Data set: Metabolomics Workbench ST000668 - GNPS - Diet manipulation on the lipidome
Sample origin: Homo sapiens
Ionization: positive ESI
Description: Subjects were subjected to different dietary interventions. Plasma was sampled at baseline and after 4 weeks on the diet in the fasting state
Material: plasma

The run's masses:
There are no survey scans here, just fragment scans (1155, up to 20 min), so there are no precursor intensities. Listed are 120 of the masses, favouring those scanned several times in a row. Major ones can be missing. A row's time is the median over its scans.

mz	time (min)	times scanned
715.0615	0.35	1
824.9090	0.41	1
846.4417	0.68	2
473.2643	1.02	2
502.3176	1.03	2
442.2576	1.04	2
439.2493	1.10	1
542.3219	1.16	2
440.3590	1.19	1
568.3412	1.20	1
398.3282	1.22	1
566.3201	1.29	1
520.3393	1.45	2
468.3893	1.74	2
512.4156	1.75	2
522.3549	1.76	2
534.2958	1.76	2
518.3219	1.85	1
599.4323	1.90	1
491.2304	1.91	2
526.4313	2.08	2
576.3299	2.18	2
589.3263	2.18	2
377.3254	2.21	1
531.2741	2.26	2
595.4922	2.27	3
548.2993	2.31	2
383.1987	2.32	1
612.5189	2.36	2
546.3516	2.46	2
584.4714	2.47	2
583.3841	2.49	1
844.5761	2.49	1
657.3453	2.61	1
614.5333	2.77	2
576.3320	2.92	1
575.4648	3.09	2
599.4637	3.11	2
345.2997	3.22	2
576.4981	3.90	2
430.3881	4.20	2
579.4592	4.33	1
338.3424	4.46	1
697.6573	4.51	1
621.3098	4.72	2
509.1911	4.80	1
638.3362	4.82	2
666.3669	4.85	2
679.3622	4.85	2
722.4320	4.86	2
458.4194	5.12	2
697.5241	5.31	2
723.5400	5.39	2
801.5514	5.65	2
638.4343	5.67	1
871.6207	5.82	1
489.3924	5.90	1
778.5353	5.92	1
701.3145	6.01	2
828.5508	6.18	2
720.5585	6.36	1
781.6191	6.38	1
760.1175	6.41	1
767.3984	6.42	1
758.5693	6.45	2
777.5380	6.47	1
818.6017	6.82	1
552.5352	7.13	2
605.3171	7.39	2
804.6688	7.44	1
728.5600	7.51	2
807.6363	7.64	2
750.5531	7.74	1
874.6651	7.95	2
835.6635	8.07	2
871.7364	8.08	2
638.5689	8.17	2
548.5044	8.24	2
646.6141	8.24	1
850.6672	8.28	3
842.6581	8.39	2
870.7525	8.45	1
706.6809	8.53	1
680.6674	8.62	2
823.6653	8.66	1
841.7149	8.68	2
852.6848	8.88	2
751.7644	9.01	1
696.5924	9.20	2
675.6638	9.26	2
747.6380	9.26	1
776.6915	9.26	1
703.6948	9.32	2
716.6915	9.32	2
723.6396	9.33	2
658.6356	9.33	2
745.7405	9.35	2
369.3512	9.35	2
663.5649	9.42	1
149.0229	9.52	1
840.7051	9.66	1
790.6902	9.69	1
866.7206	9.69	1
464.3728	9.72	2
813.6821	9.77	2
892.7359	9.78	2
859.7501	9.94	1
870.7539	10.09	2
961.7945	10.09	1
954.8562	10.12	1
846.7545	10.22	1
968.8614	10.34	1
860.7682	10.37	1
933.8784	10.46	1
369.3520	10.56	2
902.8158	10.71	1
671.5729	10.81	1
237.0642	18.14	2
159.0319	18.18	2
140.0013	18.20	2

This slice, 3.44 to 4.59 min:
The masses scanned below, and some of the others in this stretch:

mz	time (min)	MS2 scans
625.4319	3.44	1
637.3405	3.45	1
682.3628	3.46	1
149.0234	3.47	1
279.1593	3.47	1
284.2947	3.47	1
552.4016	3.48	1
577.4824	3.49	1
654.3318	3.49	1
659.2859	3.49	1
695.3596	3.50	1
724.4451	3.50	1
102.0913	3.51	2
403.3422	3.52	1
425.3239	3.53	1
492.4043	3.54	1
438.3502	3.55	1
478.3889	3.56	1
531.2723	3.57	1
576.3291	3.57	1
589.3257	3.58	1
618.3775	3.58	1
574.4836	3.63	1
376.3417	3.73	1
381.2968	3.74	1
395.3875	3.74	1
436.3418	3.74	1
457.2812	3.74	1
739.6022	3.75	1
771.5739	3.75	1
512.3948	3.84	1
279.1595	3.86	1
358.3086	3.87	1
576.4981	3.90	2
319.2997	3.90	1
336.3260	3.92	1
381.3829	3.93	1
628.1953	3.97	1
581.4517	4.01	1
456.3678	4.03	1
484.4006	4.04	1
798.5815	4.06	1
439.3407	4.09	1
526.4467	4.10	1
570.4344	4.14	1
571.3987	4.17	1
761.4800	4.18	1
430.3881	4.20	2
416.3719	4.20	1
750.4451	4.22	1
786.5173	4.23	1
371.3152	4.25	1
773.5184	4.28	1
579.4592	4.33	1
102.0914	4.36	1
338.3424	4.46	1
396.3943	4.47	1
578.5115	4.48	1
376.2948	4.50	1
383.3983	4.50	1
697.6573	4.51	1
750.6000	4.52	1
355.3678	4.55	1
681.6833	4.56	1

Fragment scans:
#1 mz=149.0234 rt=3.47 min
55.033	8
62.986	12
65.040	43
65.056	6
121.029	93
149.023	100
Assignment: Ion formula probably C8H5O3+.

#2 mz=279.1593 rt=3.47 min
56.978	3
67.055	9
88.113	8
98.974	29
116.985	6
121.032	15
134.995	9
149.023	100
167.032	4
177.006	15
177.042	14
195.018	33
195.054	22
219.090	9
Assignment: Ion C16H23O4+, likely [M+H]+ of C16H22O4; structure open.

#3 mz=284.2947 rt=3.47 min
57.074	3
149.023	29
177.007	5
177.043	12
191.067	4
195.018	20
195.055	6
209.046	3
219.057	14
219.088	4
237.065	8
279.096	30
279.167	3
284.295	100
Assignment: The ion is C18H38NO+.

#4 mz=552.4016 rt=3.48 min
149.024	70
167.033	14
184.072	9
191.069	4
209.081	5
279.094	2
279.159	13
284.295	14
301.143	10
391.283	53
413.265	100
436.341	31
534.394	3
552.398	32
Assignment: A weak lead: LPC 20:0, C28H58NO7P, [M+H]+. This scan alone may not settle the call. Estimated probability 0.67.
Peak assignments: 552.398: C28H59NO7P+ (precursor) | 436.341: C26H46NO4+ | 413.265: C19H42O7P+ | 284.295: C18H38NO+ | 279.159: C16H23O4+ | 209.081: C11H13O4+ | 191.069: C11H11O3+ | 167.033: C8H7O4+ | 149.024: C8H5O3+

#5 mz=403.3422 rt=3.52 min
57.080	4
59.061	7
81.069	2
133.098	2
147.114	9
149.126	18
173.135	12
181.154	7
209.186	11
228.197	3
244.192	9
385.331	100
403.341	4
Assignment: Ion formula probably C23H47O5+. This scan alone may not settle the call. Estimated probability 0.71.
Peak assignments: 403.341: C23H47O5+ (precursor) | 385.331: C23H45O4+ (loss of H2O)

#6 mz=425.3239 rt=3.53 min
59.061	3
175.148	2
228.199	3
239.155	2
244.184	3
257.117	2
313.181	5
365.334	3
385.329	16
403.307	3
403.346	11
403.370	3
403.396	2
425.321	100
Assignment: Ion formula probably C23H46NaO5+. This ion alone may not settle the call.

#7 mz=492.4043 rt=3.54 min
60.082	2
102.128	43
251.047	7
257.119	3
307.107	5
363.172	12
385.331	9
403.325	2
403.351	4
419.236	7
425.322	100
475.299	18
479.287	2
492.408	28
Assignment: Ion formula probably C30H54NO4+. This scan alone may not settle the call. Some main peaks are unassigned, so the spectrum may be mixed.

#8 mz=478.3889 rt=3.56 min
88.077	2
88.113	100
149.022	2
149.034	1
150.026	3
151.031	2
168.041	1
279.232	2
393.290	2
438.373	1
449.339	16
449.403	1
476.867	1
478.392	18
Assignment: Ion formula probably C29H52NO4+. This scan alone may not settle the call. Estimated probability 0.67.
Peak assignments: 478.392: C29H52NO4+ (precursor) | 88.113: C5H14N+

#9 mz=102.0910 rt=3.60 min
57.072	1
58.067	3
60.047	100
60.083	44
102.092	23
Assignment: Ion formula probably C5H12NO+. Some main peaks are unassigned, so the spectrum may be mixed.

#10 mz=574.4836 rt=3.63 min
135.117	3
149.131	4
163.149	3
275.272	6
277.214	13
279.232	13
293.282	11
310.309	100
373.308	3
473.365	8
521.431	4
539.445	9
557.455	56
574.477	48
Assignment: Ion formula probably C36H64NO4+. Estimated probability 0.53.
Peak assignments: 574.477: C36H64NO4+ (precursor) | 557.455: C36H61O4+ (loss of NH3) | 539.445: C36H59O3+ (loss of H2O + NH3) | 473.365: C30H49O4+ | 310.309: C20H40NO+ | 293.282: C20H37O+ | 279.232: C18H31O2+ | 275.272: C20H35+

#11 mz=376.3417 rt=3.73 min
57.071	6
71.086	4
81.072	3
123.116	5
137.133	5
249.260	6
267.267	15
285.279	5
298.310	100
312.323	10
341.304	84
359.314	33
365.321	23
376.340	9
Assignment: The ion is C21H46NO4+. Estimated probability 1.00.
Peak assignments: 376.340: C21H46NO4+ (precursor) | 359.314: C21H43O4+ (loss of NH3) | 341.304: C21H41O3+ (loss of H2O + NH3) | 298.310: C19H40NO+ (loss of C2H6O3) | 285.279: C18H37O2+ (loss of C3H9NO2) | 267.267: C18H35O+ | 137.133: C10H17+ | 123.116: C9H15+

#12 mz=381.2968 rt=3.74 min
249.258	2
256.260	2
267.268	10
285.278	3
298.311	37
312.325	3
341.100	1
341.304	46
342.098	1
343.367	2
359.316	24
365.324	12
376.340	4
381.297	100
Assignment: The ion is C21H42NaO4+. This ion alone may not settle the call.

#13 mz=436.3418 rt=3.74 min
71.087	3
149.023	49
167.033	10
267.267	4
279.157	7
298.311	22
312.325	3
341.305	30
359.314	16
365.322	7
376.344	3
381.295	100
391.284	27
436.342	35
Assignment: The ion is C26H46NO4+. Estimated probability 0.93. Class: Benzene and substituted derivatives. This scan alone may not settle the call.
Peak assignments: 436.342: C26H46NO4+ (precursor) | 391.284: C24H39O4+ (loss of C2H7N) | 359.314: C21H43O4+ (loss of C5H3N) | 341.305: C21H41O3+ (loss of C5H5NO) | 298.311: C19H40NO+ | 267.267: C18H35O+ | 167.033: C8H7O4+ | 149.023: C8H5O3+

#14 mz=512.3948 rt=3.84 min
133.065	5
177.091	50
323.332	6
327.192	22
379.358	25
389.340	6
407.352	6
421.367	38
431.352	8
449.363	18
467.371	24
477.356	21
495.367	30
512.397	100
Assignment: Ion C29H54NO6+, likely [M+NH4]+ of C29H50O6; structure open. Estimated probability 0.87.
Peak assignments: 512.397: C29H54NO6+ (precursor) | 495.367: C29H51O6+ (loss of NH3) | 477.356: C29H49O5+ (loss of H2O + NH3) | 467.371: C28H51O5+ (loss of CH3NO) | 449.363: C28H49O4+ (loss of CH5NO2) | 431.352: C28H47O3+ | 421.367: C27H49O3+ (loss of C2H5NO3) | 407.352: C26H47O3+ | 389.340: C26H45O2+ | 379.358: C25H47O2+ | 323.332: C22H43O+ | 177.091: C11H13O2+ | 133.065: C9H9O+

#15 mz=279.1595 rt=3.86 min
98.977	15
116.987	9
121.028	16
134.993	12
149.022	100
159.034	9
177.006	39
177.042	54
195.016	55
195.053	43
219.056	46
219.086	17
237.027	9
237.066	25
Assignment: The ion is C16H23O4+. Some main peaks are unassigned, so the spectrum may be mixed.

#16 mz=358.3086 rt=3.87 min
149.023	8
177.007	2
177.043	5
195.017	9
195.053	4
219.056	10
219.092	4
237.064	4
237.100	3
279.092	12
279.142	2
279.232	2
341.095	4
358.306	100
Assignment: Ion formula probably C22H41NNaO+. This ion alone may not settle the call.

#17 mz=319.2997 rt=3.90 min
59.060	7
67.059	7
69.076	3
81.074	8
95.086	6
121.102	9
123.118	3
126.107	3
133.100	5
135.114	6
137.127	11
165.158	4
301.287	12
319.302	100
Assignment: Small ions: 121.102 C9H13+, 95.086 C7H11+, 59.060 C2H7N2+.

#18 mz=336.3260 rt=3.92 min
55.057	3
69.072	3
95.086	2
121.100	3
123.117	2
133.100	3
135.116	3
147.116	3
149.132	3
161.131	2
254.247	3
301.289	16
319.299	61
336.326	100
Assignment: The ion is C22H42NO+. Estimated probability 0.93.
Peak assignments: 336.326: C22H42NO+ (precursor) | 319.299: C22H39O+ (loss of NH3) | 301.289: C22H37+ (loss of H2O + NH3) | 254.247: C16H32NO+ (loss of C6H10) | 149.132: C11H17+ | 147.116: C11H15+ | 135.116: C10H15+ | 133.100: C10H13+ | 123.117: C9H15+ | 121.100: C9H13+

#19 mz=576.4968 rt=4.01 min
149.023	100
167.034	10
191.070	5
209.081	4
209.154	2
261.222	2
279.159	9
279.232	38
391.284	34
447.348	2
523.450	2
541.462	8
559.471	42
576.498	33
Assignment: Ion C36H66NO4+, likely [M+NH4]+ of C36H62O4; structure open. Estimated probability 0.91.
Peak assignments: 576.498: C36H66NO4+ (precursor) | 559.471: C36H63O4+ (loss of NH3) | 541.462: C36H61O3+ (loss of H2O + NH3) | 391.284: C24H39O4+ | 279.232: C18H31O2+ | 279.159: C16H23O4+ | 209.081: C11H13O4+ | 191.070: C11H11O3+ | 167.034: C8H7O4+ | 149.023: C8H5O3+

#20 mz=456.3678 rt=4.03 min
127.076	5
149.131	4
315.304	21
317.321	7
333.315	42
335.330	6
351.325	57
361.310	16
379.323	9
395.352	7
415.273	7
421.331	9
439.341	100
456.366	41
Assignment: The ion is C26H50NO5+. Estimated probability 0.99.
Peak assignments: 456.366: C26H50NO5+ (precursor) | 439.341: C26H47O5+ (loss of NH3) | 421.331: C26H45O4+ (loss of H2O + NH3) | 395.352: C25H47O3+ (loss of CH3NO2) | 379.323: C24H43O3+ (loss of C2H7NO2) | 361.310: C24H41O2+ | 351.325: C23H43O2+ | 335.330: C23H43O+ | 333.315: C23H41O+ | 317.321: C23H41+ | 315.304: C23H39+ | 127.076: C7H11O2+

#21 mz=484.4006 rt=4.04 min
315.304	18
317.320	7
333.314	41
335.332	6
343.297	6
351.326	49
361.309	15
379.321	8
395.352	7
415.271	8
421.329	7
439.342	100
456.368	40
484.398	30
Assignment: Precursor loses C2H7N to 439.342. Tentative formulas, best first: C28H54NO5+, score 0.56. Under C28H54NO5+: assigned product ions: 456.368 C26H50NO5+, 439.342 C26H47O5+, 421.329 C26H45O4+, 395.352 C25H47O3+, 379.321 C24H43O3+, 351.326 C23H43O2+, 335.332 C23H43O+, 333.314 C23H41O+, 317.320 C23H41+.

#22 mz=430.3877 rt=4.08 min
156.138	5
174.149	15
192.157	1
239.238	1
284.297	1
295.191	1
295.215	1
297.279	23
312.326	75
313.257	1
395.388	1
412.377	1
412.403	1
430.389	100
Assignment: The ion is C25H52NO4+. This scan alone may not settle the call. Estimated probability 0.93.
Peak assignments: 430.389: C25H52NO4+ (precursor) | 312.326: C20H42NO+ | 297.279: C19H37O2+ | 174.149: C9H20NO2+ | 156.138: C9H18NO+

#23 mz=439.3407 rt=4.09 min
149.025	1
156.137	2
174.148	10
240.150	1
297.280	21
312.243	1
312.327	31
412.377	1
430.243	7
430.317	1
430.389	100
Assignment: The ion is C26H47O5+. This ion alone may not settle the call. Some main peaks are unassigned, so the spectrum may be mixed.

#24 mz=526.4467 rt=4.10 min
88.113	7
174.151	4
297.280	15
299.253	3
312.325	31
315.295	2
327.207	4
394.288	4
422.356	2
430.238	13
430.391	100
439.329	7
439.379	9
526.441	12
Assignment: Tentative formulas, best first: C31H60NO5+, score 0.63. Under C31H60NO5+: assigned product ions: 439.379 C27H51O4+, 430.391 C25H52NO4+, 312.325 C20H42NO+, 297.280 C19H37O2+.

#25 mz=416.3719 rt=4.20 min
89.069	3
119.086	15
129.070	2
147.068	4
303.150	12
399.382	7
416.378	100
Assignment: Small ions: 129.070 C10H9+, 119.086 C9H11+.

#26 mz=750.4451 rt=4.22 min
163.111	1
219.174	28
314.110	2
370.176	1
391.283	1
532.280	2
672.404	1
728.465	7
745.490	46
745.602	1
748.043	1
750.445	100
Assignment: Ion formula probably C44H61N3NaO6+.

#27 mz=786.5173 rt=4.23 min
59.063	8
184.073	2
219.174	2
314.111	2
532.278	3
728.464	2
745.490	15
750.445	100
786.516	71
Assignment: Ion formula probably C46H68N5O6+. This ion alone may not settle the call. Some main peaks are unassigned, so the spectrum may be mixed.

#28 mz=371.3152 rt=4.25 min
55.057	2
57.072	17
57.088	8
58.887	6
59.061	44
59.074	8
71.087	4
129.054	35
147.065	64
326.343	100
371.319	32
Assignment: The ion is C22H43O4+. This scan alone may not settle the call. Some main peaks are unassigned, so the spectrum may be mixed.

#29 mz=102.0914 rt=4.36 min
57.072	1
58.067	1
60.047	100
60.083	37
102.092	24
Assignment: Ion formula probably C5H12NO+. Some main peaks are unassigned, so the spectrum may be mixed.

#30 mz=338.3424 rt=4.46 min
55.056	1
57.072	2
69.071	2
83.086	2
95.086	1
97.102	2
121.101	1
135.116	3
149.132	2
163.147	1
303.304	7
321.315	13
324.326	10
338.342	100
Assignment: Ion C22H44NO+, likely [M+H]+ of C22H43NO; structure open. Estimated probability 0.97.
Peak assignments: 338.342: C22H44NO+ (precursor) | 324.326: C21H42NO+ (loss of CH2) | 321.315: C22H41O+ (loss of NH3) | 303.304: C22H39+ (loss of H2O + NH3) | 163.147: C12H19+ | 149.132: C11H17+ | 135.116: C10H15+ | 121.101: C9H13+ | 97.102: C7H13+ | 95.086: C7H11+ | 83.086: C6H11+

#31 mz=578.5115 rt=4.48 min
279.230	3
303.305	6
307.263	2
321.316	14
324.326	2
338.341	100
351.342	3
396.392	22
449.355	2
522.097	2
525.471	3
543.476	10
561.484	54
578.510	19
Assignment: Ion formula probably C36H68NO4+. This scan alone may not settle the call. Estimated probability 0.73.
Peak assignments: 578.510: C36H68NO4+ (precursor) | 561.484: C36H65O4+ (loss of NH3) | 543.476: C36H63O3+ (loss of H2O + NH3) | 338.341: C22H44NO+ | 321.316: C22H41O+ | 303.305: C22H39+

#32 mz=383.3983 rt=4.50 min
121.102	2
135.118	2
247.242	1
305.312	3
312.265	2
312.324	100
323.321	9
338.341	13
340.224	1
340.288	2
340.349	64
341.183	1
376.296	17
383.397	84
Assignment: The ion is C24H51N2O+. This scan alone may not settle the call. Estimated probability 0.97.
Peak assignments: 383.397: C24H51N2O+ (precursor) | 338.341: C22H44NO+ (loss of C2H7N) | 312.324: C20H42NO+ (loss of C4H9N)

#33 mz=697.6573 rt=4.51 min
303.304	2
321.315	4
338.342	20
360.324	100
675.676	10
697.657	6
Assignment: Comes out with scan 30, and together they fit one molecule, C22H43NO, as [M+H]+ there and [2M+Na]+ here. So this ion is probably C44H86N2NaO2+.
Peak assignments: 697.657: C44H86N2NaO2+ (precursor) | 338.342: C22H44NO+

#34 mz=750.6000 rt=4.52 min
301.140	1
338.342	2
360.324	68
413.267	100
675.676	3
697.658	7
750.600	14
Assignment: Tentative formulas, best first: C41H85NO8P+, score 0.45; C48H80NO5+, score 0.09.

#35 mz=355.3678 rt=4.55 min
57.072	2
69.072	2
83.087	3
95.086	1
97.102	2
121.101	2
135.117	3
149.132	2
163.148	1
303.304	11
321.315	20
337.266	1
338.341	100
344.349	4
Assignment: The ion is C22H47N2O+. Estimated probability 0.97.
Peak assignments: 338.341: C22H44NO+ (loss of NH3)

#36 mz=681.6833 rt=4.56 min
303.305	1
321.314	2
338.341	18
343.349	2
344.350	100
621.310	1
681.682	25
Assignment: Tentative formulas, best first: C43H89N2O3+, score 0.52. Top candidate: [M+H]+ of C43H88N2O3. Under C43H89N2O3+: assigned product ions: 344.350 C21H46NO2+, 338.341 C22H44NO+.

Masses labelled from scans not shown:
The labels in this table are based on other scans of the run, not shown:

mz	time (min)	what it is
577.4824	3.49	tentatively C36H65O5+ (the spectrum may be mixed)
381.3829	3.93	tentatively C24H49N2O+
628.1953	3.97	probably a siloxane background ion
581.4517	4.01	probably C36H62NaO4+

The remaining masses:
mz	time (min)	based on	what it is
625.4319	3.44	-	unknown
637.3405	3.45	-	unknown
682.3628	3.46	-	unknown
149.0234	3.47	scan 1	tentatively C8H5O3+
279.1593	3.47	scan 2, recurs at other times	probably C16H22O4 [M+H]+ (perhaps background, or a peak's tail)
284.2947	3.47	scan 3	probably C18H38NO+
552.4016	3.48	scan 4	tentatively LPC 20:0, C28H58NO7P [M+H]+
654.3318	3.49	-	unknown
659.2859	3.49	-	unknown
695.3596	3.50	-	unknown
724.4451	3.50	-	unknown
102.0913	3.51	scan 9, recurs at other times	tentatively C5H12NO+ (the spectrum may be mixed) (perhaps background, or a peak's tail)
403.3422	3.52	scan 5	tentatively C23H47O5+
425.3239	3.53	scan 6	tentatively C23H46NaO5+
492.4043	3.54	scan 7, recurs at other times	tentatively C30H54NO4+ (the spectrum may be mixed) (perhaps background, or a peak's tail)
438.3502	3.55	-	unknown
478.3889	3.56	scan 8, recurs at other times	tentatively C29H52NO4+ (perhaps background, or a peak's tail)
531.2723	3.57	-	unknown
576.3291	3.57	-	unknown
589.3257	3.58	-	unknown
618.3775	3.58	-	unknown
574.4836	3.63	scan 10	tentatively C36H64NO4+
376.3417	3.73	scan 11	C21H46NO4+
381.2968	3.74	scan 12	probably C21H42NaO4+
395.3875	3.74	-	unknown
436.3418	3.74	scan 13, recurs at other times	probably C26H46NO4+ (perhaps background, or a peak's tail)
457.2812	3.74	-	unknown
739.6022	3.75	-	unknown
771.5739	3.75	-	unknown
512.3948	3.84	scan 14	probably C29H50O6 [M+NH4]+
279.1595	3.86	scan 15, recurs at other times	probably C16H23O4+ (the spectrum may be mixed) (perhaps background, or a peak's tail)
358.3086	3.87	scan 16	tentatively C22H41NNaO+
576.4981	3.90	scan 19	probably C36H62O4 [M+NH4]+
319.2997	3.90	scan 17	unknown
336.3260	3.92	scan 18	C22H42NO+
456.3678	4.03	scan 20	C26H50NO5+
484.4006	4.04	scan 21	unknown
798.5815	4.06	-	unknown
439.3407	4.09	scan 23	probably C26H47O5+ (the spectrum may be mixed)
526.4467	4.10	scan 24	unknown
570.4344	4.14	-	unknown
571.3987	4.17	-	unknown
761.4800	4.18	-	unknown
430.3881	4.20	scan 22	probably C25H52NO4+
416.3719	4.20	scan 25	unknown
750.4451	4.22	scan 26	tentatively C44H61N3NaO6+
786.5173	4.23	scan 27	tentatively C46H68N5O6+ (the spectrum may be mixed)
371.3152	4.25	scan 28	probably C22H43O4+ (the spectrum may be mixed)
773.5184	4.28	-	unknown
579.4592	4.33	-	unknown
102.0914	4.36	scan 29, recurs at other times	tentatively C5H12NO+ (the spectrum may be mixed) (perhaps background, or a peak's tail)
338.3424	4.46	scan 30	probably C22H43NO [M+H]+
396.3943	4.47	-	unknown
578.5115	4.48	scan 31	tentatively C36H68NO4+
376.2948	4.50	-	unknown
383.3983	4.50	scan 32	probably C24H51N2O+
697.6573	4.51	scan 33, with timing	probably [2M+Na]+ of the molecule that gives 338.3424 (C22H43NO)
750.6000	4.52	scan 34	unknown
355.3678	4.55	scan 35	C22H47N2O+
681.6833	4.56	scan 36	unknown

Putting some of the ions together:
- At 4.46 min, 2 masses probably come from one molecule, C22H43NO: 338.3424 [M+H]+ and 697.6573 [2M+Na]+.